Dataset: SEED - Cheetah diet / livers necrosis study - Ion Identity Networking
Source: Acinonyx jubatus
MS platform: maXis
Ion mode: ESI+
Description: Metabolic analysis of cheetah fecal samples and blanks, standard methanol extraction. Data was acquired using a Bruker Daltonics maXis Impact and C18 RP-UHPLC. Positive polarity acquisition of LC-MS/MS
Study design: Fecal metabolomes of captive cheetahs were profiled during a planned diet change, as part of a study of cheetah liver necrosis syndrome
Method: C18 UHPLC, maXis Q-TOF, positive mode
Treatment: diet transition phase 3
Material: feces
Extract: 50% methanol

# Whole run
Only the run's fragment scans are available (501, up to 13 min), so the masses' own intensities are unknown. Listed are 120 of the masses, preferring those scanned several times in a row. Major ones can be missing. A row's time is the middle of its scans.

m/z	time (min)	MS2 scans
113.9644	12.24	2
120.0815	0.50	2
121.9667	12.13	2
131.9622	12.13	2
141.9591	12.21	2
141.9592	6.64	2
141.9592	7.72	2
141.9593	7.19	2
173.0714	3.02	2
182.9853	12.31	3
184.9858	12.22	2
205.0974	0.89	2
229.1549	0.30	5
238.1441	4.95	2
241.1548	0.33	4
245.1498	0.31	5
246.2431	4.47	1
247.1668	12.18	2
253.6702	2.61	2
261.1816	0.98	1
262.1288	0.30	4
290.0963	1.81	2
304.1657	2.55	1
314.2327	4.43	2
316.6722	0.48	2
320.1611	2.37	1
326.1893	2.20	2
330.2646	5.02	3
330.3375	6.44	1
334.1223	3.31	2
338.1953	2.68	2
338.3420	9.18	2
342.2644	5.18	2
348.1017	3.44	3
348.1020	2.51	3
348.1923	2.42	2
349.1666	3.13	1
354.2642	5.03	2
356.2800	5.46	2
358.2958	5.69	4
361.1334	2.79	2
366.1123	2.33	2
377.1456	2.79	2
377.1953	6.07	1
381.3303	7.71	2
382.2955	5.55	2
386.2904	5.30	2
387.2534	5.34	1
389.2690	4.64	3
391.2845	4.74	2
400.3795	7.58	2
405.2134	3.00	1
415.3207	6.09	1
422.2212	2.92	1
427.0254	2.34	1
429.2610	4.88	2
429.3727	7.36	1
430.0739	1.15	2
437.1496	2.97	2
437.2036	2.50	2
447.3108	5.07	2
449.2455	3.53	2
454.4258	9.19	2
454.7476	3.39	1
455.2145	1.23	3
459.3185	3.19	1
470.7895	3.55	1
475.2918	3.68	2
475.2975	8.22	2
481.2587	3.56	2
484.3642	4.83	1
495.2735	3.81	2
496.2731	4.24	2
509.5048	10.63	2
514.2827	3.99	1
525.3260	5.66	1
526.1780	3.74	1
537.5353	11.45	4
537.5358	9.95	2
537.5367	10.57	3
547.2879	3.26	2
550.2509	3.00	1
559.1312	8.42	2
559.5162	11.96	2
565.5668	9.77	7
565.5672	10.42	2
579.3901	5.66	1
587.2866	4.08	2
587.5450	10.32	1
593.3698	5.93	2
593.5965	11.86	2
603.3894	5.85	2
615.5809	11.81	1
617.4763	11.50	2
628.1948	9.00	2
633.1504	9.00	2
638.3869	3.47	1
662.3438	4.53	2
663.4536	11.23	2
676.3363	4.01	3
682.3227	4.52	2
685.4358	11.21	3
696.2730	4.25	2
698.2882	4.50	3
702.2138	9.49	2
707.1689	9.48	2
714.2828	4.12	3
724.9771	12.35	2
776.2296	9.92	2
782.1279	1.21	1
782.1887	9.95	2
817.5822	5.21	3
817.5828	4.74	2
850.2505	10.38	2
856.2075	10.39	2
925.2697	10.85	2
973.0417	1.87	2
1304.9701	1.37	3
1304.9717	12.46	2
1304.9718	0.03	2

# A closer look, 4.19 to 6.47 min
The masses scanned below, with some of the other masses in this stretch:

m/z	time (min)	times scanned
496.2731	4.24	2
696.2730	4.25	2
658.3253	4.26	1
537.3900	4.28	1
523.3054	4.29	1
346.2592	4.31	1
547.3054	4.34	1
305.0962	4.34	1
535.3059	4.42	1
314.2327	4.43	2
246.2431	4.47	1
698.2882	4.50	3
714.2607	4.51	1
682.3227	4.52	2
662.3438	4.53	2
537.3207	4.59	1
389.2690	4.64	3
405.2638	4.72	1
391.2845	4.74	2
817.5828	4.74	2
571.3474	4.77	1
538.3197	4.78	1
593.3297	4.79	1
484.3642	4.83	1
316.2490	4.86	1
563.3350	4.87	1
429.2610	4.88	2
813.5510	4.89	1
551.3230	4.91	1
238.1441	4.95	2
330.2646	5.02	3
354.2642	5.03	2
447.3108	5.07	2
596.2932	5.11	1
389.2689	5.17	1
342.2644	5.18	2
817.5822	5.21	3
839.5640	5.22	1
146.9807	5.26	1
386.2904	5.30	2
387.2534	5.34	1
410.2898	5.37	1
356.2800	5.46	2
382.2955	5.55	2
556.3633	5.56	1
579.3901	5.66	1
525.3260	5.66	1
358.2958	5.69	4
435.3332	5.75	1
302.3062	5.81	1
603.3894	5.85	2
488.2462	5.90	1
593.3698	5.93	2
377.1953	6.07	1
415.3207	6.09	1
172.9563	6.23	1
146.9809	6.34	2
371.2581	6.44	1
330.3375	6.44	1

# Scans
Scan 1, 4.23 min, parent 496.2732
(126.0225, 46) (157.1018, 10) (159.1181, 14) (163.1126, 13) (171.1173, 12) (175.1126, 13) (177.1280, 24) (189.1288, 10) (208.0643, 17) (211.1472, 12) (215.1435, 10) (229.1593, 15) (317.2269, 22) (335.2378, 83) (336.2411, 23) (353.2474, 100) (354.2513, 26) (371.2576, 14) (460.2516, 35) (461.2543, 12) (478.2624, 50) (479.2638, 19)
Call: Likely formula C26H41NO6S ([M+H]+, ion C26H42NO6S+). Estimated probability 0.86. Likely class: Steroids and steroid derivatives.
Ranked candidates for C26H41NO6S [M+H]+: CC(CCC(=O)NCCS(=O)(=O)O)C1CCC2C3C(O)CC4=CC(=O)CCC4(C)C3CCC12C 17%; CC(CCC(=O)NCCS(=O)(=O)O)C1CCC2C3CCC4CC(=O)CCC4(C)C3=CC(O)C12C (in silico) 4%; not listed 79%
Annotated peaks: 478.2624: C26H40NO5S+ (H2O lost); 460.2516: C26H38NO4S+ (2 H2O lost); 335.2378: C24H31O+; 317.2269: C24H29+; 229.1593: C16H21O+; 215.1435: C15H19O+; 208.0643: C7H14NO4S+; 189.1288: C13H17O+; 177.1280: C12H17O+; 175.1126: C12H15O+; 171.1173: C13H15+; 163.1126: C11H15O+; 159.1181: C12H15+; 157.1018: C12H13+; 126.0225: C2H8NO3S+

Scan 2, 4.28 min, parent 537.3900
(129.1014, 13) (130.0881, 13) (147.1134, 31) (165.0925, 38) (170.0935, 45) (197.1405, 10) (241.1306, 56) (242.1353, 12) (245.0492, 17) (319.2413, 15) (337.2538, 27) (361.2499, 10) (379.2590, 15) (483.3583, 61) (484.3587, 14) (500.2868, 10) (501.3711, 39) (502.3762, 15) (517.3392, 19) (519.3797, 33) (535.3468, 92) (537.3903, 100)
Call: Ion formula C30H53N2O6+; adduct and structure open.

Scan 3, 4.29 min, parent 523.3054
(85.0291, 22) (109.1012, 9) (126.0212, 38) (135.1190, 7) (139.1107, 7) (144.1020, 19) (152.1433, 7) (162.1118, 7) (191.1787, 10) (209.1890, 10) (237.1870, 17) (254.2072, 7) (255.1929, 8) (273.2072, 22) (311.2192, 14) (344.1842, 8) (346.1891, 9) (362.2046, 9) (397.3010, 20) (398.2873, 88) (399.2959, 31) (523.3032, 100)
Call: By mass alone: 152.1433 C10H18N+, 109.1012 C8H13+, 85.0291 C4H5O2+.

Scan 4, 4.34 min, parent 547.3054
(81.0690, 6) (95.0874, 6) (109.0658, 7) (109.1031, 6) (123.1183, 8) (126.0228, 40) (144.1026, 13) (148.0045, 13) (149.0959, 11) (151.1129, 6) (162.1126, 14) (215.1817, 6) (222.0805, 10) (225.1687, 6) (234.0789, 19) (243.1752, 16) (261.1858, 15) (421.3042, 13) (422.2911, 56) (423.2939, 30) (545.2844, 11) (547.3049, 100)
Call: By mass alone: 144.1026 C7H14NO2+, 109.0658 C7H9O+.

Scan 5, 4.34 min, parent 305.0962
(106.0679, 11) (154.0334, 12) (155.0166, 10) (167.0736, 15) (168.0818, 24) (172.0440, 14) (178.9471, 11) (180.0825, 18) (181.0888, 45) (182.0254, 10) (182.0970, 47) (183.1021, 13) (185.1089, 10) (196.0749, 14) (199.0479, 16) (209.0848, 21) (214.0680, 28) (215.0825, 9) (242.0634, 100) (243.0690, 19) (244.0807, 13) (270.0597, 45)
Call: Precursor loses H2O + NH3 to 270.0597. By mass alone: 168.0818 C12H10N+.

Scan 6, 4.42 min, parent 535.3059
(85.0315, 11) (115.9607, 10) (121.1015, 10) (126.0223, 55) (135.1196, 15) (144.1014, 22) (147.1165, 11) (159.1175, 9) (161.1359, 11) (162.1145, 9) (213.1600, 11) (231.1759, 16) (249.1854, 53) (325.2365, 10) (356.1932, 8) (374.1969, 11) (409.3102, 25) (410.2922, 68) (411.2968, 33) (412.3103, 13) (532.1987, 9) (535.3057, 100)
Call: Tentative composition C25H47N2O8S+. Estimated probability 0.64.
Ranked candidates for C25H46N2O8S [M+H]+: C[N+](C)(C)CC(CC(=O)[O-])OC(=O)CCCCCCCC=CCCCCCC(=O)NCCS(=O)(=O)O (in silico) 22%; not listed 78%
Annotated peaks: 535.3057: C25H47N2O8S+ precursor; 410.2922: C23H40NO5+; 249.1854: C16H25O2+; 231.1759: C16H23O+; 213.1600: C11H21N2O2+; 161.1359: C9H21S+; 159.1175: C12H15+; 147.1165: C11H15+; 126.0223: C2H8NO3S+; 121.1015: C9H13+

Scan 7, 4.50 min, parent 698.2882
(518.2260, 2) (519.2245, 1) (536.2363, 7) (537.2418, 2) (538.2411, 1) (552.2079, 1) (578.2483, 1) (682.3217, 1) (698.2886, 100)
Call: Tentative formulas, best first: C29H48NO18+, score 0.34. Precursor loses C6H10O5 to 536.2363, C6H12O6 to 518.2260.

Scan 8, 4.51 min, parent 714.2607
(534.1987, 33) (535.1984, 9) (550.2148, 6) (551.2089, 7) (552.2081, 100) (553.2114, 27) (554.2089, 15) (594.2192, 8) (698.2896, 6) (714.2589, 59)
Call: Precursor loses C6H10O5 to 552.2081, C6H12O6 to 534.1987.

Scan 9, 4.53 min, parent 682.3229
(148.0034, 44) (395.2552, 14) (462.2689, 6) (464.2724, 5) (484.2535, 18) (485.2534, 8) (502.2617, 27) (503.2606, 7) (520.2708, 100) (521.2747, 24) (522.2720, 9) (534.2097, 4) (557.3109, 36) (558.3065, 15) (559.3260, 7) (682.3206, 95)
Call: Precursor loses C6H10O5 to 520.2708, C6H12O6 to 502.2617.

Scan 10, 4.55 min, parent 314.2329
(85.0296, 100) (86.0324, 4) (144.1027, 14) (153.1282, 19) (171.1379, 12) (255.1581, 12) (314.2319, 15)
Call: Ion formula C17H32NO4+; adduct and structure open. This scan alone may not settle the call. Estimated probability 0.96.
Annotated peaks: 314.2319: C17H32NO4+ precursor; 171.1379: C10H19O2+; 153.1282: C10H17O+; 144.1027: C7H14NO2+; 85.0296: C4H5O2+

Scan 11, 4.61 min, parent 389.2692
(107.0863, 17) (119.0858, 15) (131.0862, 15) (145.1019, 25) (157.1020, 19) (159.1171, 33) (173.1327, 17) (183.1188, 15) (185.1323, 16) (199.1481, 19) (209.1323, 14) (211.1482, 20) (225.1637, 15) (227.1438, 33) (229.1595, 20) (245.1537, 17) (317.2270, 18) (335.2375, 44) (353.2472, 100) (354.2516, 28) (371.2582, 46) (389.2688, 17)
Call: Ion formula C24H37O4+; adduct and structure open. Estimated probability 1.00.
Annotated peaks: 389.2688: C24H37O4+ precursor; 371.2582: C24H35O3+ (H2O lost); 335.2375: C24H31O+ (3 H2O lost); 317.2270: C24H29+; 245.1537: C16H21O2+; 229.1595: C16H21O+; 227.1438: C16H19O+; 225.1637: C17H21+; 211.1482: C16H19+; 209.1323: C16H17+; 199.1481: C15H19+; 185.1323: C14H17+; 173.1327: C13H17+; 159.1171: C12H15+; 157.1020: C12H13+; 145.1019: C11H13+; 131.0862: C10H11+; 119.0858: C9H11+; 107.0863: C8H11+

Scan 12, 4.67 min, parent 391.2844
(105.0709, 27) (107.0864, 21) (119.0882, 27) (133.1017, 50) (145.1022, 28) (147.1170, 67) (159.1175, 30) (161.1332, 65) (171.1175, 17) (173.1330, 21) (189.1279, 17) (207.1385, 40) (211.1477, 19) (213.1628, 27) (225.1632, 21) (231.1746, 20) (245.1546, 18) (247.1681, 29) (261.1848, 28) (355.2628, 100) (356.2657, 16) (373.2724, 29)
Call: Likely formula C24H38O4 ([M+H]+, ion C24H39O4+). Estimated probability 0.77.
Ranked candidates: CC(CCC(=O)O)C1CCC2C3CC(=O)C4CC(O)CCC4(C)C3CCC12C as [M+H]+ 16%; 3beta,7beta-Dihydroxychol-5-en-24-oic Acid, CC(CCC(=O)O)C1CCC2C3C(O)C=C4CC(O)CCC4(C)C3CCC12C as [M+H]+ 6%; Muricholic acid, CC(CCC(=O)O)C1CCC2C3C(O)C(O)C4CC(O)CCC4(C)C3CCC12C as [M+H-H2O]+ 4%; 12alpha-hydroxy-3-oxo-5beta-cholan-24-oate, CC(CCC(=O)O)C1CCC2C3CCC4CC(=O)CCC4(C)C3CC(O)C12C as [M+H]+ 4%; not listed 70%
Annotated peaks: 245.1546: C16H21O2+; 231.1746: C16H23O+; 207.1385: C13H19O2+; 189.1279: C13H17O+; 173.1330: C13H17+; 171.1175: C13H15+; 161.1332: C12H17+; 159.1175: C12H15+; 147.1170: C11H15+; 145.1022: C11H13+; 133.1017: C10H13+; 107.0864: C8H11+; 105.0709: C8H9+

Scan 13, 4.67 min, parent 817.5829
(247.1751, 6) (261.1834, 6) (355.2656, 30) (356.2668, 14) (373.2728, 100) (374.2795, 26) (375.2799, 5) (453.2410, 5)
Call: Ion formula C48H81O10+; adduct and structure open. This scan alone may not settle the call.

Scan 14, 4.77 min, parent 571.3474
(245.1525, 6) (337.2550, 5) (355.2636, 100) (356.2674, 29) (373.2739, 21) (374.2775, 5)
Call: Ion formula C30H51O10+; adduct and structure open. Some main peaks are unassigned, so the spectrum may be mixed.

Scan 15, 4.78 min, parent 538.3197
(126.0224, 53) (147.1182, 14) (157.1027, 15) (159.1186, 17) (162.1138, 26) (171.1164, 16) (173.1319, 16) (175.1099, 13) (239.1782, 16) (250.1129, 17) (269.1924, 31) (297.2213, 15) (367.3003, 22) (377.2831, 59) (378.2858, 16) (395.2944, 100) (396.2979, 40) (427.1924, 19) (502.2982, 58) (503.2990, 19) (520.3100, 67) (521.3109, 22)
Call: Ion formula C29H48NO6S+; adduct and structure open.

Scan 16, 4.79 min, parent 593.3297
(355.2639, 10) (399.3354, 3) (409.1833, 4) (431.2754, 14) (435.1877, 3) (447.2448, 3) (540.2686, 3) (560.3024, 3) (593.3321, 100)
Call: Ion formula C30H50NaO10+; adduct and structure open. This ion alone may not settle the call.

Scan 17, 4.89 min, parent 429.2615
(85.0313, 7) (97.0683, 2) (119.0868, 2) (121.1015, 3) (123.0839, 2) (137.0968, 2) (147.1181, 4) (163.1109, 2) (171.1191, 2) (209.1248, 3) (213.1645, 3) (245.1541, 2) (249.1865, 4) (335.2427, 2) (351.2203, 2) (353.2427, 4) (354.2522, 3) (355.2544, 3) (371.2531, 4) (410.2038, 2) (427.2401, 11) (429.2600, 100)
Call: By mass alone: 137.0968 C9H13O+, 121.1015 C9H13+.

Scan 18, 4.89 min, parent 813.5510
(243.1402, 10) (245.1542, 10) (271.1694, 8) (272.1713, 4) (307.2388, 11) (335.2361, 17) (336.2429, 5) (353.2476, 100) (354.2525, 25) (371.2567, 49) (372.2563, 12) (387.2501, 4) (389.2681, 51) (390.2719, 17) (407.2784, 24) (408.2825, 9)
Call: Ion formula C48H77O10+; adduct and structure open. This scan alone may not settle the call.

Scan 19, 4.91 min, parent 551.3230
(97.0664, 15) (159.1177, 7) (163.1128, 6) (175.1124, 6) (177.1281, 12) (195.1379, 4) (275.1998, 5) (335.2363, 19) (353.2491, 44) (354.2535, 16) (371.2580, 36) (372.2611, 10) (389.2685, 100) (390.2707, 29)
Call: By mass alone: 163.1128 C11H15O+, 159.1177 C12H15+.

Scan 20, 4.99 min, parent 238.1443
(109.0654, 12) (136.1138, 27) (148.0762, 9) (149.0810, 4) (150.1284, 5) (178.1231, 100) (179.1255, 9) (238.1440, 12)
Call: Likely formula C13H19NO3 ([M+H]+, ion C13H20NO3+). Estimated probability 0.85.
Annotated peaks: 238.1440: C13H20NO3+ precursor; 178.1231: C11H16NO+ (C2H4O2 lost); 150.1284: C10H16N+ (C3H4O3 lost); 148.0762: C9H10NO+ (C4H10O2 lost); 109.0654: C7H9O+

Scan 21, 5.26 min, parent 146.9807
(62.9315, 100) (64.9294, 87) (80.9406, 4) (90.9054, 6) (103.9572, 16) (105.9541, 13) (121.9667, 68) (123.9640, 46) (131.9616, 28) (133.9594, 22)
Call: Reads as inorganic or metal-containing ion. Estimated probability 0.80.

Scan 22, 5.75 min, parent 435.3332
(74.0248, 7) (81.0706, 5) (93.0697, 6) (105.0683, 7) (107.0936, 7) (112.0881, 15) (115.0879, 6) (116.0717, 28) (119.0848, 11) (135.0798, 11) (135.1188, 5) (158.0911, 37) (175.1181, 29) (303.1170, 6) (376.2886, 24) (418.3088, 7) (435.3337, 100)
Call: Precursor loses NH3 to 418.3088. By mass alone: 93.0697 C7H9+, 81.0706 C6H9+.

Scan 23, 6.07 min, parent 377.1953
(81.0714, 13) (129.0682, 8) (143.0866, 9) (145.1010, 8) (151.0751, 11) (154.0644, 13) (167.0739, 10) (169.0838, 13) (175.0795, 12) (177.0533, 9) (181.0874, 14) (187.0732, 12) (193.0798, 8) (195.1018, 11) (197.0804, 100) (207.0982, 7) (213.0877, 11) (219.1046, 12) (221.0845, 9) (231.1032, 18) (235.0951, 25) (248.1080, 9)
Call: Tentative composition C21H29O6+.

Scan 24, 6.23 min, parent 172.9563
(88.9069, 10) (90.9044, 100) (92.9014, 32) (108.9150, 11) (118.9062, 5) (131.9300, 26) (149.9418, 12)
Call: Reads as inorganic or metal-containing ion. Estimated probability 0.80.

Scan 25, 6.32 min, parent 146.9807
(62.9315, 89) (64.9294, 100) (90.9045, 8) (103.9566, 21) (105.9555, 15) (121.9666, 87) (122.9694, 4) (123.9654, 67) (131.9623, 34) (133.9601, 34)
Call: Reads as inorganic or metal-containing ion. Estimated probability 0.80.

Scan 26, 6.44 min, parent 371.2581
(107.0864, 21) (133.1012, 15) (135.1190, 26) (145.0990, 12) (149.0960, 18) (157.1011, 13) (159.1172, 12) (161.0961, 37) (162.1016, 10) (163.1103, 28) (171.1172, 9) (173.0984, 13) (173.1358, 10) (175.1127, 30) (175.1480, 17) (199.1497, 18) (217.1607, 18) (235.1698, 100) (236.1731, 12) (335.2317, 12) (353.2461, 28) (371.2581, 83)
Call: [M+H]+ of C24H34O3, probably 3-oxochola-4,6-dien-24-oate, CC(CCC(=O)O)C1CCC2C3C=CC4=CC(=O)CCC4(C)C3CCC12C. Estimated probability 0.83.
Ranked candidates for C24H34O3 [M+H]+: 3-oxochola-4,6-dien-24-oate, CC(CCC(=O)O)C1CCC2C3C=CC4=CC(=O)CCC4(C)C3CCC12C 83%; C=CCC1CC2=CC(=O)CCC2(C)C2CCC3(C)C(CC(=O)O)CCC3C12 3%; not listed 14%
Annotated peaks: 371.2581: C24H35O3+ precursor; 235.1698: C15H23O2+; 199.1497: C15H19+; 175.1480: C13H19+; 175.1127: C12H15O+; 171.1172: C13H15+; 161.0961: C11H13O+; 159.1172: C12H15+; 157.1011: C12H13+; 149.0960: C10H13O+; 133.1012: C10H13+; 107.0864: C8H11+

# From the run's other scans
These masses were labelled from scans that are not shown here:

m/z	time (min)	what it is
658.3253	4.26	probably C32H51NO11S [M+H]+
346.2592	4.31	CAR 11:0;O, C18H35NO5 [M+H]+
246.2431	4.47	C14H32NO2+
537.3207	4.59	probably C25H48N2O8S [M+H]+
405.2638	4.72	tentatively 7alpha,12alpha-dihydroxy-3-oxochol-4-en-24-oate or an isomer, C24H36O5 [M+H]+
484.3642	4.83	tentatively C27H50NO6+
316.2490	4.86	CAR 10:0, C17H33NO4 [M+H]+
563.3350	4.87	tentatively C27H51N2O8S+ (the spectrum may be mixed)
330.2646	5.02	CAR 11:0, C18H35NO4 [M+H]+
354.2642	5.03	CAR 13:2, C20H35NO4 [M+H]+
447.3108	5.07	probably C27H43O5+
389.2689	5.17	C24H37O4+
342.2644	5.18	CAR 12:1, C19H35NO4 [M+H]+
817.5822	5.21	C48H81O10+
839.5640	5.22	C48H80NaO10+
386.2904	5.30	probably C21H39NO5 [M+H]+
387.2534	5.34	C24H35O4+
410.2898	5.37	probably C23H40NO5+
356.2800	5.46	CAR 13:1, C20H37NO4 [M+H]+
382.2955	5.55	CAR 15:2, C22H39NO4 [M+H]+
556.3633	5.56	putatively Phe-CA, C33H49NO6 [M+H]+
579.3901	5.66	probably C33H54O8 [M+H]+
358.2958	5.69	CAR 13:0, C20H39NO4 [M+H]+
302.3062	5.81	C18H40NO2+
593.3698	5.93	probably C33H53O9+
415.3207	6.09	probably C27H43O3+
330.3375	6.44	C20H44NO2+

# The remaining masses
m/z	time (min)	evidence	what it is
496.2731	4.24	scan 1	probably C26H41NO6S [M+H]+
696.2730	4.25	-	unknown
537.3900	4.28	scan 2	probably C30H53N2O6+
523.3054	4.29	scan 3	unknown
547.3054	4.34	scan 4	unknown
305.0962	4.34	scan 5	unknown
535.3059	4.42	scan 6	tentatively C25H47N2O8S+
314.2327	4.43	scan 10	probably C17H32NO4+
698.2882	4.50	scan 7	unknown
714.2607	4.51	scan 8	unknown
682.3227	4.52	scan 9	unknown
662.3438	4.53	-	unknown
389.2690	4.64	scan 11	C24H37O4+
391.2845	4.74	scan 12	probably C24H38O4 [M+H]+
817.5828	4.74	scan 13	probably C48H81O10+
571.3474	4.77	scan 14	probably C30H51O10+ (the spectrum may be mixed)
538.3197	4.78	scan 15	probably C29H48NO6S+
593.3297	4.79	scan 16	probably C30H50NaO10+
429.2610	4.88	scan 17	unknown
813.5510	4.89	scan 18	probably C48H77O10+
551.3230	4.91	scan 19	unknown
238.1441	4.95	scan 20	probably C13H19NO3 [M+H]+
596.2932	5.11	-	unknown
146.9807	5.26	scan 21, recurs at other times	probably an inorganic or metal-containing ion (perhaps background, or a peak's tail)
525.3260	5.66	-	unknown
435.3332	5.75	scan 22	unknown
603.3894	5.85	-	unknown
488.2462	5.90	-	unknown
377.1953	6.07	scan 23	tentatively C21H29O6+
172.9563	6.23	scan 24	probably an inorganic or metal-containing ion
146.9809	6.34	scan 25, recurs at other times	probably an inorganic or metal-containing ion (perhaps background, or a peak's tail)
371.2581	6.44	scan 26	likely 3-oxochola-4,6-dien-24-oate, C24H34O3 [M+H]+